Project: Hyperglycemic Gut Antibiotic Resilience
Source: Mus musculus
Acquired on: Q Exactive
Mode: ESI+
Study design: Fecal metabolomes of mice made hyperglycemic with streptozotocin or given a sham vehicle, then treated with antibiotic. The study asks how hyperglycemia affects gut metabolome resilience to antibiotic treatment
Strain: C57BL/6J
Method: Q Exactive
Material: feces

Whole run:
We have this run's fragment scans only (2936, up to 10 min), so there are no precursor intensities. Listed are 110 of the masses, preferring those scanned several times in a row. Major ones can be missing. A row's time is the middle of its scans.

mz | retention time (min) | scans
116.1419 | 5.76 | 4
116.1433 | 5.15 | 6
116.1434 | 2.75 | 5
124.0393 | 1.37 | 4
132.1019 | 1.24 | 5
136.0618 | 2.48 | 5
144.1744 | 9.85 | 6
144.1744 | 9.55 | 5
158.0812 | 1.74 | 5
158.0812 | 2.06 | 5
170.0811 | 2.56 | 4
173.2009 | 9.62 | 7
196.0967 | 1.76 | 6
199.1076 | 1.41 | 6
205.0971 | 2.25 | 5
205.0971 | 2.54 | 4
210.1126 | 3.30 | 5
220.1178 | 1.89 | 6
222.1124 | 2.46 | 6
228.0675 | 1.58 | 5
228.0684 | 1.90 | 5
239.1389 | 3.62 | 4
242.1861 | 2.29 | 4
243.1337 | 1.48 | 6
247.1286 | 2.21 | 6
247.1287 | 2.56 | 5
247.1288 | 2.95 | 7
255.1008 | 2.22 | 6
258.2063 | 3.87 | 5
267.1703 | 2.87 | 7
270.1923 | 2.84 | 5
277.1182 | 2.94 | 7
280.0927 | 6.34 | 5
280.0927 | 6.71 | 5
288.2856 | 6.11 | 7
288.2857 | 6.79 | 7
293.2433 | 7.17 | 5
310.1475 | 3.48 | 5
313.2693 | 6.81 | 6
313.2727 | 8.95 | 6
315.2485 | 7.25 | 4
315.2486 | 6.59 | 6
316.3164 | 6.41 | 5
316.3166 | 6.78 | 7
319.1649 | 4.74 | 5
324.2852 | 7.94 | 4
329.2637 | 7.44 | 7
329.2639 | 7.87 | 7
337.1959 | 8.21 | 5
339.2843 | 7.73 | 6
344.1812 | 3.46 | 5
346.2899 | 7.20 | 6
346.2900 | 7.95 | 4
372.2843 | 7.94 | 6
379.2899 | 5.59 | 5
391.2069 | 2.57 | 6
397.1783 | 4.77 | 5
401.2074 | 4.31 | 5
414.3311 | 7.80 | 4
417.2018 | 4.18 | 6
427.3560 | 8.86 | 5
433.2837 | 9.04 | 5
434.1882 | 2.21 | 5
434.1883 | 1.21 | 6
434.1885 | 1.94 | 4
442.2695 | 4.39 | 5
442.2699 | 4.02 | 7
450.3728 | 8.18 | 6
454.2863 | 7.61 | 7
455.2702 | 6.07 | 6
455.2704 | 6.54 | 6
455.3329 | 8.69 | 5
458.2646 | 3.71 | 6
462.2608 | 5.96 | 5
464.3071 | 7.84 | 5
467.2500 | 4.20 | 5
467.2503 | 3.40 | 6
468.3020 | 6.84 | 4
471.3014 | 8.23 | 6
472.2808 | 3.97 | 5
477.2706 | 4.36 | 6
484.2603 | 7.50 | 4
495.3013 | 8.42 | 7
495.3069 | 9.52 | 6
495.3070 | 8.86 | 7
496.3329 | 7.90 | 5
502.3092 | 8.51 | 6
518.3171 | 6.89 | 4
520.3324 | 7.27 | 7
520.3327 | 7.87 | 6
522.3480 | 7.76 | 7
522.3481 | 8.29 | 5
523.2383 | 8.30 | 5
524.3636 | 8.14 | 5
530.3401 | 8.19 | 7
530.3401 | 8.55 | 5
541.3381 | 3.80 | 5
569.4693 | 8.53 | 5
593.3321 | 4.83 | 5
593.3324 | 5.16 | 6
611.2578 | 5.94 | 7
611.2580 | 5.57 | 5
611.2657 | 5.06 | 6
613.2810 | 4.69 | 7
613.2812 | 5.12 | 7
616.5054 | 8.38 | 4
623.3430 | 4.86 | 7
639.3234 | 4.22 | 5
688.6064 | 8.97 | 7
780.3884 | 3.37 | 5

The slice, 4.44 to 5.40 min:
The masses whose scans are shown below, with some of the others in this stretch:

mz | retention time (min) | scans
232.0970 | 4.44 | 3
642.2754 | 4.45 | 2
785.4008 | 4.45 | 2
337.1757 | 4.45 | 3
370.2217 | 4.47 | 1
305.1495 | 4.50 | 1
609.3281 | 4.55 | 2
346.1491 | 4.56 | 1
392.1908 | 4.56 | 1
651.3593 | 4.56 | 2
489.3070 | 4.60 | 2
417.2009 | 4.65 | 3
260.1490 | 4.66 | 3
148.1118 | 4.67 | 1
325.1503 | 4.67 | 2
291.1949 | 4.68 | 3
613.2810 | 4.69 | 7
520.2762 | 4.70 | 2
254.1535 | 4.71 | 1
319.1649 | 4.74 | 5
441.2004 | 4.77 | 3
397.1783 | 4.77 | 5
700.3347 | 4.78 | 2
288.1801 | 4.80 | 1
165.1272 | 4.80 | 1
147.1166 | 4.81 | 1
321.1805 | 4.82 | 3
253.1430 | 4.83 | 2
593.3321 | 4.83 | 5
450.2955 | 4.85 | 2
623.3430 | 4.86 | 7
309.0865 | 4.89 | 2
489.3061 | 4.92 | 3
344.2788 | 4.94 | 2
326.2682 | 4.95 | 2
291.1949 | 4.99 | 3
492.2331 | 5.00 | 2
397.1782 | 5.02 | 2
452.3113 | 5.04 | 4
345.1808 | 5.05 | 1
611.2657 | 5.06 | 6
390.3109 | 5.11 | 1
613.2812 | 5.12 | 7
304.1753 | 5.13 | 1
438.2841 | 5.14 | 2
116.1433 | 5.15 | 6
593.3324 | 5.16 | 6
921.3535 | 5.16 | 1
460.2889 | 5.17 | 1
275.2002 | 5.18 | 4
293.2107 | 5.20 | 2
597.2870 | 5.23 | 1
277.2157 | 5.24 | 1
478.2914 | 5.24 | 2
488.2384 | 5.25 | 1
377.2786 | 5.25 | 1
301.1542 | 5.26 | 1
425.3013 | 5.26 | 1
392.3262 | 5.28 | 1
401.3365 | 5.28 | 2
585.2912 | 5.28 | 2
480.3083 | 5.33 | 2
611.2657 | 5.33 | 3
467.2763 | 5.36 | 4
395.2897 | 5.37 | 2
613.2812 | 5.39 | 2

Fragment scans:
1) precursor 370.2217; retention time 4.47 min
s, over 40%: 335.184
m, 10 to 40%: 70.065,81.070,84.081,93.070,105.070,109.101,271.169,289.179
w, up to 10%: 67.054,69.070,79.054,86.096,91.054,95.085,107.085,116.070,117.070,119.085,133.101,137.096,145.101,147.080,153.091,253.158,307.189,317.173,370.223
Ion formula probably C19H32NO6+.
Assigned peaks: 370.223 = C19H32NO6+ (precursor); 335.184 = C19H27O5+ loss of H2O + NH3; 317.173 = C19H25O4+ loss of 2 H2O + NH3; 307.189 = C18H27O4+ loss of CH5NO2; 289.179 = C18H25O3+; 271.169 = C18H23O2+; 153.091 = C9H13O2+; 145.101 = C11H13+; 137.096 = C9H13O+; 133.101 = C10H13+; 119.085 = C9H11+; 109.101 = C8H13+; 107.085 = C8H11+; 105.070 = C8H9+; 95.085 = C7H11+; 93.070 = C7H9+; 91.054 = C7H7+; 81.070 = C6H9+; 79.054 = C6H7+; 67.054 = C5H7+

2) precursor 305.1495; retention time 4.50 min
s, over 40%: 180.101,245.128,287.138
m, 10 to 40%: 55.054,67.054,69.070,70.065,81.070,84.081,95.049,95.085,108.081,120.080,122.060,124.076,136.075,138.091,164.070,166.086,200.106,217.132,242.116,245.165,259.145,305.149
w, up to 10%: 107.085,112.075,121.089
C16H21N2O4+; most likely C16H20N2O4 as [M+H]+. No structure assigned.
Assigned peaks: 305.149 = C16H21N2O4+ (precursor); 287.138 = C16H19N2O3+ loss of H2O; 259.145 = C15H19N2O2+ loss of CH2O2; 245.128 = C14H17N2O2+ loss of C2H4O2; 242.116 = C15H16NO2+ loss of CH5NO2; 217.132 = C13H17N2O+ loss of C3H4O3; 200.106 = C13H14NO+; 180.101 = C10H14NO2+; 166.086 = C9H12NO2+; 164.070 = C9H10NO2+; 138.091 = C8H12NO+; 136.075 = C8H10NO+; 124.076 = C7H10NO+; 122.060 = C7H8NO+; 120.080 = C8H10N+; 112.075 = C6H10NO+; 108.081 = C7H10N+; 107.085 = C8H11+; 95.085 = C7H11+; 95.049 = C6H7O+; 84.081 = C5H10N+; 81.070 = C6H9+; 70.065 = C4H8N+; 69.070 = C5H9+; 67.054 = C5H7+; 55.054 = C4H7+

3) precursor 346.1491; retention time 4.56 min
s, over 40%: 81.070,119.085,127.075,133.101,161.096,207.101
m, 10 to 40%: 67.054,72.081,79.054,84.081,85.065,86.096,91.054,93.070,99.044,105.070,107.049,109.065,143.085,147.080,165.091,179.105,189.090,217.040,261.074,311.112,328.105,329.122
Composition C15H24NO8+; not identified further.
Assigned peaks: 329.122 = C15H21O8+ loss of NH3; 311.112 = C15H19O7+ loss of H2O + NH3; 261.074 = C14H13O5+; 207.101 = C12H15O3+; 189.090 = C12H13O2+; 179.105 = C11H15O2+; 165.091 = C10H13O2+; 161.096 = C11H13O+; 147.080 = C10H11O+; 143.085 = C11H11+; 133.101 = C10H13+; 127.075 = C7H11O2+; 119.085 = C9H11+; 109.065 = C7H9O+; 107.049 = C7H7O+; 105.070 = C8H9+; 99.044 = C5H7O2+; 93.070 = C7H9+; 91.054 = C7H7+; 85.065 = C5H9O+; 81.070 = C6H9+; 79.054 = C6H7+; 67.054 = C5H7+

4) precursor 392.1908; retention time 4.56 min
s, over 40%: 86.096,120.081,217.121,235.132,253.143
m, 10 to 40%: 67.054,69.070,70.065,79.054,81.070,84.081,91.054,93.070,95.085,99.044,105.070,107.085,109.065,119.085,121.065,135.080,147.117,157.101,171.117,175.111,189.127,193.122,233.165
Composition C17H30NO9+; not identified further. Class: Carboxylic acids and derivatives.
Assigned peaks: 253.143 = C14H21O4+; 235.132 = C14H19O3+; 217.121 = C14H17O2+; 193.122 = C12H17O2+; 189.127 = C13H17O+; 175.111 = C12H15O+; 171.117 = C13H15+; 157.101 = C12H13+; 147.117 = C11H15+; 135.080 = C9H11O+; 121.065 = C8H9O+; 119.085 = C9H11+; 109.065 = C7H9O+; 107.085 = C8H11+; 105.070 = C8H9+; 99.044 = C5H7O2+; 95.085 = C7H11+; 93.070 = C7H9+; 91.054 = C7H7+; 81.070 = C6H9+; 79.054 = C6H7+; 69.070 = C5H9+; 67.054 = C5H7+

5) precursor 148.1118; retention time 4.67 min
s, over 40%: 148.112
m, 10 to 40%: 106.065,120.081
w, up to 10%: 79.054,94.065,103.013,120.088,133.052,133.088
Composition C10H14N+; not identified further.
Assigned peaks: 148.112 = C10H14N+ (precursor); 120.081 = C8H10N+ loss of C2H4; 106.065 = C7H8N+ loss of C3H6; 94.065 = C6H8N+ loss of C4H6; 79.054 = C6H7+ loss of C4H7N

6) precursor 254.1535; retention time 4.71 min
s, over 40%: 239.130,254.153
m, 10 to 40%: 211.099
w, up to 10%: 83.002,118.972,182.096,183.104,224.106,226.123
C17H20NO+; most likely C17H19NO as [M+H]+. No structure assigned.
Assigned peaks: 254.153 = C17H20NO+ (precursor); 239.130 = C16H17NO+•; 226.123 = C15H16NO+ loss of C2H4; 224.106 = C15H14NO+ loss of C2H6; 211.099 = C14H13NO+•

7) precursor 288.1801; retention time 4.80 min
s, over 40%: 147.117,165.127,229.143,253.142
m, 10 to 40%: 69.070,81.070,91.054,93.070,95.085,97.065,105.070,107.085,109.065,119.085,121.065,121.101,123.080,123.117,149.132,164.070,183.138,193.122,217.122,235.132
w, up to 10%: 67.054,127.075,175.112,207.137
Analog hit: a known compound | NC(CCCCCC(=O)O)CCCCC(=O)O | [M+H]+ | delta +42.0106 | +C2H2O. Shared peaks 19, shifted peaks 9. Likely C14H25NO5, observed as [M+H]+. The formula is firmer than the structure.
Assigned peaks: 253.142 = C14H21O4+ loss of H2O + NH3; 235.132 = C14H19O3+ loss of 2 H2O + NH3; 229.143 = C12H21O4+ loss of C2H5NO; 217.122 = C14H17O2+; 207.137 = C13H19O2+; 193.122 = C12H17O2+; 175.112 = C12H15O+; 165.127 = C11H17O+; 147.117 = C11H15+; 127.075 = C7H11O2+; 123.117 = C9H15+; 123.080 = C8H11O+; 121.101 = C9H13+; 121.065 = C8H9O+; 119.085 = C9H11+; 109.065 = C7H9O+; 107.085 = C8H11+; 105.070 = C8H9+; 97.065 = C6H9O+; 95.085 = C7H11+; 93.070 = C7H9+; 91.054 = C7H7+; 81.070 = C6H9+; 69.070 = C5H9+; 67.054 = C5H7+

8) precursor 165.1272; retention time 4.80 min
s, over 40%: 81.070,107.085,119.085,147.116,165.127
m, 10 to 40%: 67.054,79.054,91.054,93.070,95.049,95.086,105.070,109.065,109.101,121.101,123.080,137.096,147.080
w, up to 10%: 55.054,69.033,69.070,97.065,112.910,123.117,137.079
Composition C11H17O+; not identified further. Class: Organooxygen compounds.
Assigned peaks: 165.127 = C11H17O+ (precursor); 147.116 = C11H15+ loss of H2O; 137.096 = C9H13O+ loss of C2H4; 123.117 = C9H15+ loss of C2H2O; 123.080 = C8H11O+ loss of C3H6; 121.101 = C9H13+ loss of C2H4O; 119.085 = C9H11+ loss of C2H6O; 109.101 = C8H13+ loss of C3H4O; 109.065 = C7H9O+ loss of C4H8; 107.085 = C8H11+ loss of C3H6O; 105.070 = C8H9+ loss of C3H8O; 97.065 = C6H9O+ loss of C5H8; 95.086 = C7H11+ loss of C4H6O; 95.049 = C6H7O+ loss of C5H10; 93.070 = C7H9+ loss of C4H8O; 91.054 = C7H7+ loss of C4H10O; 81.070 = C6H9+ loss of C5H8O; 79.054 = C6H7+ loss of C5H10O; 69.070 = C5H9+ loss of C6H8O; 69.033 = C4H5O+ loss of C7H12; 67.054 = C5H7+ loss of C6H10O; 55.054 = C4H7+

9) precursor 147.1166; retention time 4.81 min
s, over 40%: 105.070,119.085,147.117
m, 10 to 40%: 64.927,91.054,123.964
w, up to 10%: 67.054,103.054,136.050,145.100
Composition C11H15+; not identified further.
Possible structures for C11H16O [M+H-H2O]+ (probability): p-tert-Butylbenzyl alcohol, CC(C)(C)c1ccc(CO)cc1, p=0.35; 2-tert-butyl-4-methylidenecyclohexa-2,5-dien-1-ol, C=C1C=CC(O)C(C(C)(C)C)=C1, p=0.05; other, p=0.60
Assigned peaks: 147.117 = C11H15+ (precursor); 119.085 = C9H11+ loss of C2H4; 105.070 = C8H9+ loss of C3H6; 103.054 = C8H7+ loss of C3H8; 91.054 = C7H7+ loss of C4H8; 67.054 = C5H7+ loss of C6H8

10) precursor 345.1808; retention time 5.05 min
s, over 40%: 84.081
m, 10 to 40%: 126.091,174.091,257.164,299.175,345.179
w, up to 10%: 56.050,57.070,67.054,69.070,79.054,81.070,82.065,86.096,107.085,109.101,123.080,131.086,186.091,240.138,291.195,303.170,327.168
Ion formula probably C19H25N2O4+.
Assigned peaks: 345.179 = C19H25N2O4+ (precursor); 327.168 = C19H23N2O3+ loss of H2O; 299.175 = C18H23N2O2+ loss of CH2O2; 257.164 = C16H21N2O+ loss of C3H4O3; 174.091 = C11H12NO+; 126.091 = C7H12NO+; 84.081 = C5H10N+; 81.070 = C6H9+

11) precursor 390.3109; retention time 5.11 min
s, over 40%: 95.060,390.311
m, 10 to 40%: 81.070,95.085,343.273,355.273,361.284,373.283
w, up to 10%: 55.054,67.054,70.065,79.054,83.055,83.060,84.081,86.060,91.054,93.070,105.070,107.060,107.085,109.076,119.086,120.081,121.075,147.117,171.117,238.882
Composition C23H40N3O2+; not identified further.
Assigned peaks: 390.311 = C23H40N3O2+ (precursor); 373.283 = C23H37N2O2+ loss of NH3; 361.284 = C22H37N2O2+ loss of CH3N; 355.273 = C23H35N2O+ loss of H2O + NH3; 343.273 = C22H35N2O+ loss of CH5NO; 171.117 = C13H15+; 147.117 = C11H15+; 121.075 = C7H9N2+; 120.081 = C8H10N+; 119.086 = C9H11+; 109.076 = C6H9N2+; 107.085 = C8H11+; 107.060 = C6H7N2+; 105.070 = C8H9+; 95.085 = C7H11+; 95.060 = C5H7N2+; 93.070 = C7H9+; 91.054 = C7H7+; 86.060 = C4H8NO+; 84.081 = C5H10N+; 83.060 = C4H7N2+; 81.070 = C6H9+; 79.054 = C6H7+; 70.065 = C4H8N+; 67.054 = C5H7+; 55.054 = C4H7+

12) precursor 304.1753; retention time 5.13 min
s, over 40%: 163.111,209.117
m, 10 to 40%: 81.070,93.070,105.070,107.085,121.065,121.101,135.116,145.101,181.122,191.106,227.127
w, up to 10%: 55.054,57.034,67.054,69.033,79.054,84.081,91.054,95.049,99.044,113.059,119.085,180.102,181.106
C14H26NO6+; most likely C14H22O6 as [M+NH4]+. No structure assigned.
Assigned peaks: 227.127 = C12H19O4+ loss of C2H7NO2; 209.117 = C12H17O3+; 191.106 = C12H15O2+; 181.122 = C11H17O2+; 163.111 = C11H15O+; 145.101 = C11H13+; 135.116 = C10H15+; 121.101 = C9H13+; 121.065 = C8H9O+; 119.085 = C9H11+; 113.059 = C6H9O2+; 107.085 = C8H11+; 105.070 = C8H9+; 99.044 = C5H7O2+; 95.049 = C6H7O+; 93.070 = C7H9+; 91.054 = C7H7+; 81.070 = C6H9+; 79.054 = C6H7+; 69.033 = C4H5O+; 67.054 = C5H7+; 57.034 = C3H5O+; 55.054 = C4H7+

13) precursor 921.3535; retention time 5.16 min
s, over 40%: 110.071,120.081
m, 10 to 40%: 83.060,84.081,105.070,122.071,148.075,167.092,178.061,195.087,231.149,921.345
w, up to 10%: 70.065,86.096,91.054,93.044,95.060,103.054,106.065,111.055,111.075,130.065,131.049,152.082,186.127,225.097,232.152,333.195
C42H53N10O12S+; most likely C42H52N10O12S as [M+H]+. No structure assigned. Class: Carboxylic acids and derivatives.
Assigned peaks: 921.345 = C42H53N10O12S+ (precursor); 231.149 = C14H19N2O+; 186.127 = C13H16N+; 167.092 = C7H11N4O+; 152.082 = C7H10N3O+; 148.075 = C9H10NO+; 131.049 = C9H7O+; 130.065 = C9H8N+; 122.071 = C6H8N3+; 120.081 = C8H10N+; 111.055 = C5H7N2O+; 110.071 = C5H8N3+; 106.065 = C7H8N+; 105.070 = C8H9+; 103.054 = C8H7+; 95.060 = C5H7N2+; 93.044 = C5H5N2+; 91.054 = C7H7+; 86.096 = C5H12N+; 84.081 = C5H10N+; 83.060 = C4H7N2+; 70.065 = C4H8N+

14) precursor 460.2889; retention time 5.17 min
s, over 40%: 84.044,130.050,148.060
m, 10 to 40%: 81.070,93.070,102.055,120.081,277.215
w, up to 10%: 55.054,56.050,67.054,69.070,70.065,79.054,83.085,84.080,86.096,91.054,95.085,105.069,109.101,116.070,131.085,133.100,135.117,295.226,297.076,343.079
C23H42NO8+; most likely C23H41NO8 as [M+H]+. No structure assigned. Class: Carboxylic acids and derivatives.
Assigned peaks: 295.226 = C18H31O3+; 277.215 = C18H29O2+; 148.060 = C5H10NO4+; 135.117 = C10H15+; 133.100 = C10H13+; 131.085 = C10H11+; 130.050 = C5H8NO3+; 120.081 = C8H10N+; 116.070 = C5H10NO2+; 109.101 = C8H13+; 105.069 = C8H9+; 102.055 = C4H8NO2+; 95.085 = C7H11+; 93.070 = C7H9+; 91.054 = C7H7+; 86.096 = C5H12N+; 84.080 = C5H10N+; 84.044 = C4H6NO+; 83.085 = C6H11+; 81.070 = C6H9+; 79.054 = C6H7+; 70.065 = C4H8N+; 69.070 = C5H9+; 67.054 = C5H7+; 56.050 = C3H6N+; 55.054 = C4H7+

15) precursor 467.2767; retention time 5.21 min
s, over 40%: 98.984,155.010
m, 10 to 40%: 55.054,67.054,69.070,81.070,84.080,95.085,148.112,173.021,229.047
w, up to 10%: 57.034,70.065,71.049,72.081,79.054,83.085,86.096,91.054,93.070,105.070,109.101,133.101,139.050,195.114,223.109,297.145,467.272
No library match. Formula: undetermined. By mass alone: 148.112 C10H14N+, 139.050 C6H7N2O2+, 133.101 C10H13+, 109.101 C8H13+, 105.070 C8H9+, 95.085 C7H11+, 93.070 C7H9+, 91.054 C7H7+, 84.080 C5H10N+, 83.085 C6H11+, 81.070 C6H9+, 79.054 C6H7+, 72.081 C4H10N+, 71.049 C4H7O+, 70.065 C4H8N+, 69.070 C5H9+, 67.054 C5H7+, 57.034 C3H5O+, 55.054 C4H7+. Commonly read as 84.080 (lysine or pipecolate immonium), though other structures fit.

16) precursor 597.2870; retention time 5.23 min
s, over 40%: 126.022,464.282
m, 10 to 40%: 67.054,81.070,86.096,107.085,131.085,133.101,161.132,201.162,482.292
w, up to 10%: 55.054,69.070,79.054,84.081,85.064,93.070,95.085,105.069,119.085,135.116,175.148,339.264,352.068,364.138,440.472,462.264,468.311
Likely Taurochenodeoxycholic acid 3-sulfate, CC(CCC(=O)NCCS(=O)(=O)O)C1CCC2C3C(O)CC4CC(OS(=O)(=O)O)CCC4(C)C3CCC12C or a close isomer (C26H45NO9S2, [M+NH4]+). Class: Steroids and steroid derivatives.
Possible structures for C26H45NO9S2 [M+NH4]+ (probability): Taurochenodeoxycholic acid 3-sulfate, CC(CCC(=O)NCCS(=O)(=O)O)C1CCC2C3C(O)CC4CC(OS(=O)(=O)O)CCC4(C)C3CCC12C, p=0.21; Taurochenodeoxycholic acid 7-sulfate, CC(CCC(=O)NCCS(=O)(=O)O)C1CCC2C3C(OS(=O)(=O)O)CC4CC(O)CCC4(C)C3CCC12C, p=0.12; taurodeoxycholic acid 3-sulfate, CC(CCC(=O)NCCS(=O)(=O)O)C1CCC2C3CCC4CC(OS(=O)(=O)O)CCC4(C)C3CC(O)C12C, p=0.09; other, p=0.58
Assigned peaks: 464.282 = C22H42NO9+; 352.068 = C12H18NO9S+; 339.264 = C19H35N2O3+; 201.162 = C15H21+; 175.148 = C13H19+; 161.132 = C12H17+; 135.116 = C10H15+; 133.101 = C10H13+; 131.085 = C10H11+; 126.022 = C2H8NO3S+; 119.085 = C9H11+; 107.085 = C8H11+; 105.069 = C8H9+; 95.085 = C7H11+; 93.070 = C7H9+; 86.096 = C5H12N+; 85.064 = C5H9O+; 84.081 = C5H10N+; 81.070 = C6H9+; 79.054 = C6H7+; 69.070 = C5H9+; 67.054 = C5H7+; 55.054 = C4H7+

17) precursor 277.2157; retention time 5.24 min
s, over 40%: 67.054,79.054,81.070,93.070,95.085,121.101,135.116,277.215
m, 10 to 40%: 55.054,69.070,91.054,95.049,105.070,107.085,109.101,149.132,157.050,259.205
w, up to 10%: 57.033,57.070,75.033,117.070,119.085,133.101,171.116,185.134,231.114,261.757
Composition C18H29O2+; not identified further. Class: Fatty Acyls.
Assigned peaks: 277.215 = C18H29O2+ (precursor); 259.205 = C18H27O+ loss of H2O; 149.132 = C11H17+; 135.116 = C10H15+; 133.101 = C10H13+; 121.101 = C9H13+; 119.085 = C9H11+; 117.070 = C9H9+; 109.101 = C8H13+; 107.085 = C8H11+; 105.070 = C8H9+; 95.085 = C7H11+; 95.049 = C6H7O+; 93.070 = C7H9+; 91.054 = C7H7+; 81.070 = C6H9+; 79.054 = C6H7+; 69.070 = C5H9+; 67.054 = C5H7+; 57.070 = C4H9+; 57.033 = C3H5O+; 55.054 = C4H7+

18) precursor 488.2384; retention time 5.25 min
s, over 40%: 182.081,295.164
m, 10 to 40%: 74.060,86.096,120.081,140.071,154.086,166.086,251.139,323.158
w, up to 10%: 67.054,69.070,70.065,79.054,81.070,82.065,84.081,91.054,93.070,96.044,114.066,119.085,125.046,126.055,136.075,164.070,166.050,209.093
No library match. Tentative formulas, best first: C25H34N3O7+ 0.33. By mass alone: 140.071 C7H10NO2+, 126.055 C6H8NO2+, 120.081 C8H10N+, 119.085 C9H11+, 86.096 C5H12N+, 84.081 C5H10N+, 74.060 C3H8NO+, 70.065 C4H8N+, 69.070 C5H9+, 67.054 C5H7+. Commonly read as 120.081 (phenylalanine immonium), though other structures fit.

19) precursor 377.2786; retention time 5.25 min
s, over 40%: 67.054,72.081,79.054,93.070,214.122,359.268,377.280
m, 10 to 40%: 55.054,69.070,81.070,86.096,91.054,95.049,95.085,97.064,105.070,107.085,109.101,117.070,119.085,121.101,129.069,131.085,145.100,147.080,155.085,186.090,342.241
Ion formula probably C22H37N2O3+.
Assigned peaks: 377.280 = C22H37N2O3+ (precursor); 359.268 = C22H35N2O2+ loss of H2O; 342.241 = C22H32NO2+ loss of H2O + NH3; 186.090 = C12H12NO+; 155.085 = C12H11+; 147.080 = C10H11O+; 145.100 = C11H13+; 131.085 = C10H11+; 129.069 = C10H9+; 121.101 = C9H13+; 119.085 = C9H11+; 117.070 = C9H9+; 109.101 = C8H13+; 107.085 = C8H11+; 105.070 = C8H9+; 97.064 = C6H9O+; 95.085 = C7H11+; 95.049 = C6H7O+; 93.070 = C7H9+; 91.054 = C7H7+; 86.096 = C5H12N+; 81.070 = C6H9+; 79.054 = C6H7+; 72.081 = C4H10N+; 69.070 = C5H9+; 67.054 = C5H7+; 55.054 = C4H7+

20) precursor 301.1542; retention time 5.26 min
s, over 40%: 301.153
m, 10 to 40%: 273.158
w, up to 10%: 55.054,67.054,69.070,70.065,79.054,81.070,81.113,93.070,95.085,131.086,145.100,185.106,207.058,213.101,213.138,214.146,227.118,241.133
Ion formula probably C17H21N2O3+.
Assigned peaks: 301.153 = C17H21N2O3+ (precursor); 241.133 = C15H17N2O+ loss of C2H4O2; 227.118 = C14H15N2O+ loss of C3H6O2; 214.146 = C14H18N2+•; 213.138 = C14H17N2+ loss of C3H4O3; 131.086 = C10H11+; 95.085 = C7H11+; 93.070 = C7H9+; 81.070 = C6H9+; 79.054 = C6H7+; 70.065 = C4H8N+; 69.070 = C5H9+; 67.054 = C5H7+; 55.054 = C4H7+

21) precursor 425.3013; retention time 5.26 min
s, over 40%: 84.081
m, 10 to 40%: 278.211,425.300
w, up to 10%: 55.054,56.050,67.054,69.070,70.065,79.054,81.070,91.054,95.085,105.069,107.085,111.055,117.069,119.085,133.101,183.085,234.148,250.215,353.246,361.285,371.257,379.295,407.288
Formula C23H40N2O5 ([M+H]+), rings plus double bonds: 5. No structure assigned.
Assigned peaks: 425.300 = C23H41N2O5+ (precursor); 407.288 = C23H39N2O4+ loss of H2O; 379.295 = C22H39N2O3+ loss of CH2O2; 278.211 = C17H28NO2+; 250.215 = C16H28NO+; 111.055 = C5H7N2O+; 95.085 = C7H11+; 84.081 = C5H10N+; 81.070 = C6H9+

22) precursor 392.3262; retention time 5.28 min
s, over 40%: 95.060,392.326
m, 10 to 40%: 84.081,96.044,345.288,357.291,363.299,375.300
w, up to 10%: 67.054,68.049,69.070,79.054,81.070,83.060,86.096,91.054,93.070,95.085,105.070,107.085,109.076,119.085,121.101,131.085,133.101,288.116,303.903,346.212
Ion formula probably C23H42N3O2+.
Assigned peaks: 392.326 = C23H42N3O2+ (precursor); 375.300 = C23H39N2O2+ loss of NH3; 363.299 = C22H39N2O2+ loss of CH3N; 345.288 = C22H37N2O+ loss of CH5NO; 133.101 = C10H13+; 131.085 = C10H11+; 121.101 = C9H13+; 119.085 = C9H11+; 109.076 = C6H9N2+; 107.085 = C8H11+; 105.070 = C8H9+; 96.044 = C5H6NO+; 95.085 = C7H11+; 95.060 = C5H7N2+; 93.070 = C7H9+; 91.054 = C7H7+; 86.096 = C5H12N+; 84.081 = C5H10N+; 83.060 = C4H7N2+; 81.070 = C6H9+; 79.054 = C6H7+; 69.070 = C5H9+; 68.049 = C4H6N+; 67.054 = C5H7+

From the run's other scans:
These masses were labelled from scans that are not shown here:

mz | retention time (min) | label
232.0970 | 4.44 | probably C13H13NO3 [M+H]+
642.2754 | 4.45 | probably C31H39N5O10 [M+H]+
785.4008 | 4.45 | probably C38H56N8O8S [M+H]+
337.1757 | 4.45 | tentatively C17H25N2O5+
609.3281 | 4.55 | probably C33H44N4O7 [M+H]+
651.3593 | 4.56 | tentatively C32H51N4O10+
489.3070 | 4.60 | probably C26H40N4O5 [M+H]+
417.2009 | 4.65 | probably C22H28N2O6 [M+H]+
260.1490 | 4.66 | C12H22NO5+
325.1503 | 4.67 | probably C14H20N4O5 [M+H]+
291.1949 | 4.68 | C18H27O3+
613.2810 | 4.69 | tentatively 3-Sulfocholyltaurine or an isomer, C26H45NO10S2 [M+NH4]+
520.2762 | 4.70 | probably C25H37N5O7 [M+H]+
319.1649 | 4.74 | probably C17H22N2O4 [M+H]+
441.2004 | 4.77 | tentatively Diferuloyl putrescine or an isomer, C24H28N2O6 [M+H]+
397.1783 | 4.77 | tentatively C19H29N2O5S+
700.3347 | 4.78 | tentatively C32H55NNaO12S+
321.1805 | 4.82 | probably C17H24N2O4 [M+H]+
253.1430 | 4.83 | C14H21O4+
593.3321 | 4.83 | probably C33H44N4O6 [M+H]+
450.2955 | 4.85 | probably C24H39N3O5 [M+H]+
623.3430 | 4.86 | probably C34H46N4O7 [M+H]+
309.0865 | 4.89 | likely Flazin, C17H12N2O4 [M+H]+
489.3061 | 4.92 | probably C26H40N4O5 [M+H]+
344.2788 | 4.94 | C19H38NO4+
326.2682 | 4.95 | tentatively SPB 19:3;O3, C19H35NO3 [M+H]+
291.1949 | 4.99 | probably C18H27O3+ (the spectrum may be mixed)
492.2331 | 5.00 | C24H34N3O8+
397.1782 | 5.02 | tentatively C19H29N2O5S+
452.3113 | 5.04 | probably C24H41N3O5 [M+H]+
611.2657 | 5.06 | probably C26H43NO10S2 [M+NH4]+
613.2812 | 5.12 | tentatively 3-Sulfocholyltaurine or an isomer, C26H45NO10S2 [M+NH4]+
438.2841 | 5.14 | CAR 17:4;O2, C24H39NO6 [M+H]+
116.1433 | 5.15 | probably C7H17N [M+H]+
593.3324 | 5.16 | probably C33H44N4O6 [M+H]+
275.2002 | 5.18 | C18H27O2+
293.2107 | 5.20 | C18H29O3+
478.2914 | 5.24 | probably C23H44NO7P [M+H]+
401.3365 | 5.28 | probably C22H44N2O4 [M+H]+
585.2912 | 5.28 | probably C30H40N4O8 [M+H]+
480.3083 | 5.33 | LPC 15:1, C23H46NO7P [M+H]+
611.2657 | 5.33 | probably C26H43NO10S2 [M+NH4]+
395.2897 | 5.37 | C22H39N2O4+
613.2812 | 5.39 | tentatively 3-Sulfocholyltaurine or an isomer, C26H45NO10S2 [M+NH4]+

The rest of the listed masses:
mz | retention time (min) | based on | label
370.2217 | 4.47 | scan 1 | tentatively C19H32NO6+
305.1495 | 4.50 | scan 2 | probably C16H20N2O4 [M+H]+
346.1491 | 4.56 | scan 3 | C15H24NO8+
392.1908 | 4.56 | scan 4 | C17H30NO9+
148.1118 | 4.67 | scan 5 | C10H14N+
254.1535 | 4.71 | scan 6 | probably C17H19NO [M+H]+
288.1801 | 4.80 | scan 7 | probably C14H25NO5 [M+H]+
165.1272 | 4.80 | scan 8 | C11H17O+
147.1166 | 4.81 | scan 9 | C11H15+
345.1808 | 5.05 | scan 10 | tentatively C19H25N2O4+
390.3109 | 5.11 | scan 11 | C23H40N3O2+
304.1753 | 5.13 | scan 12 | probably C14H22O6 [M+NH4]+
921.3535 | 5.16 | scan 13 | probably C42H52N10O12S [M+H]+
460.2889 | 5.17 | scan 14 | probably C23H41NO8 [M+H]+
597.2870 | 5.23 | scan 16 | likely Taurochenodeoxycholic acid 3-sulfate or an isomer, C26H45NO9S2 [M+NH4]+
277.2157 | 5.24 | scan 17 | C18H29O2+
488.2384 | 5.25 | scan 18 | no label
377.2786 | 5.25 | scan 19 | tentatively C22H37N2O3+
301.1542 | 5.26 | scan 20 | tentatively C17H21N2O3+
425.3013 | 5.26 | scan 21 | probably C23H40N2O5 [M+H]+
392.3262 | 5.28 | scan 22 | tentatively C23H42N3O2+
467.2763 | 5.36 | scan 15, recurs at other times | no label (perhaps background, or a peak's tail)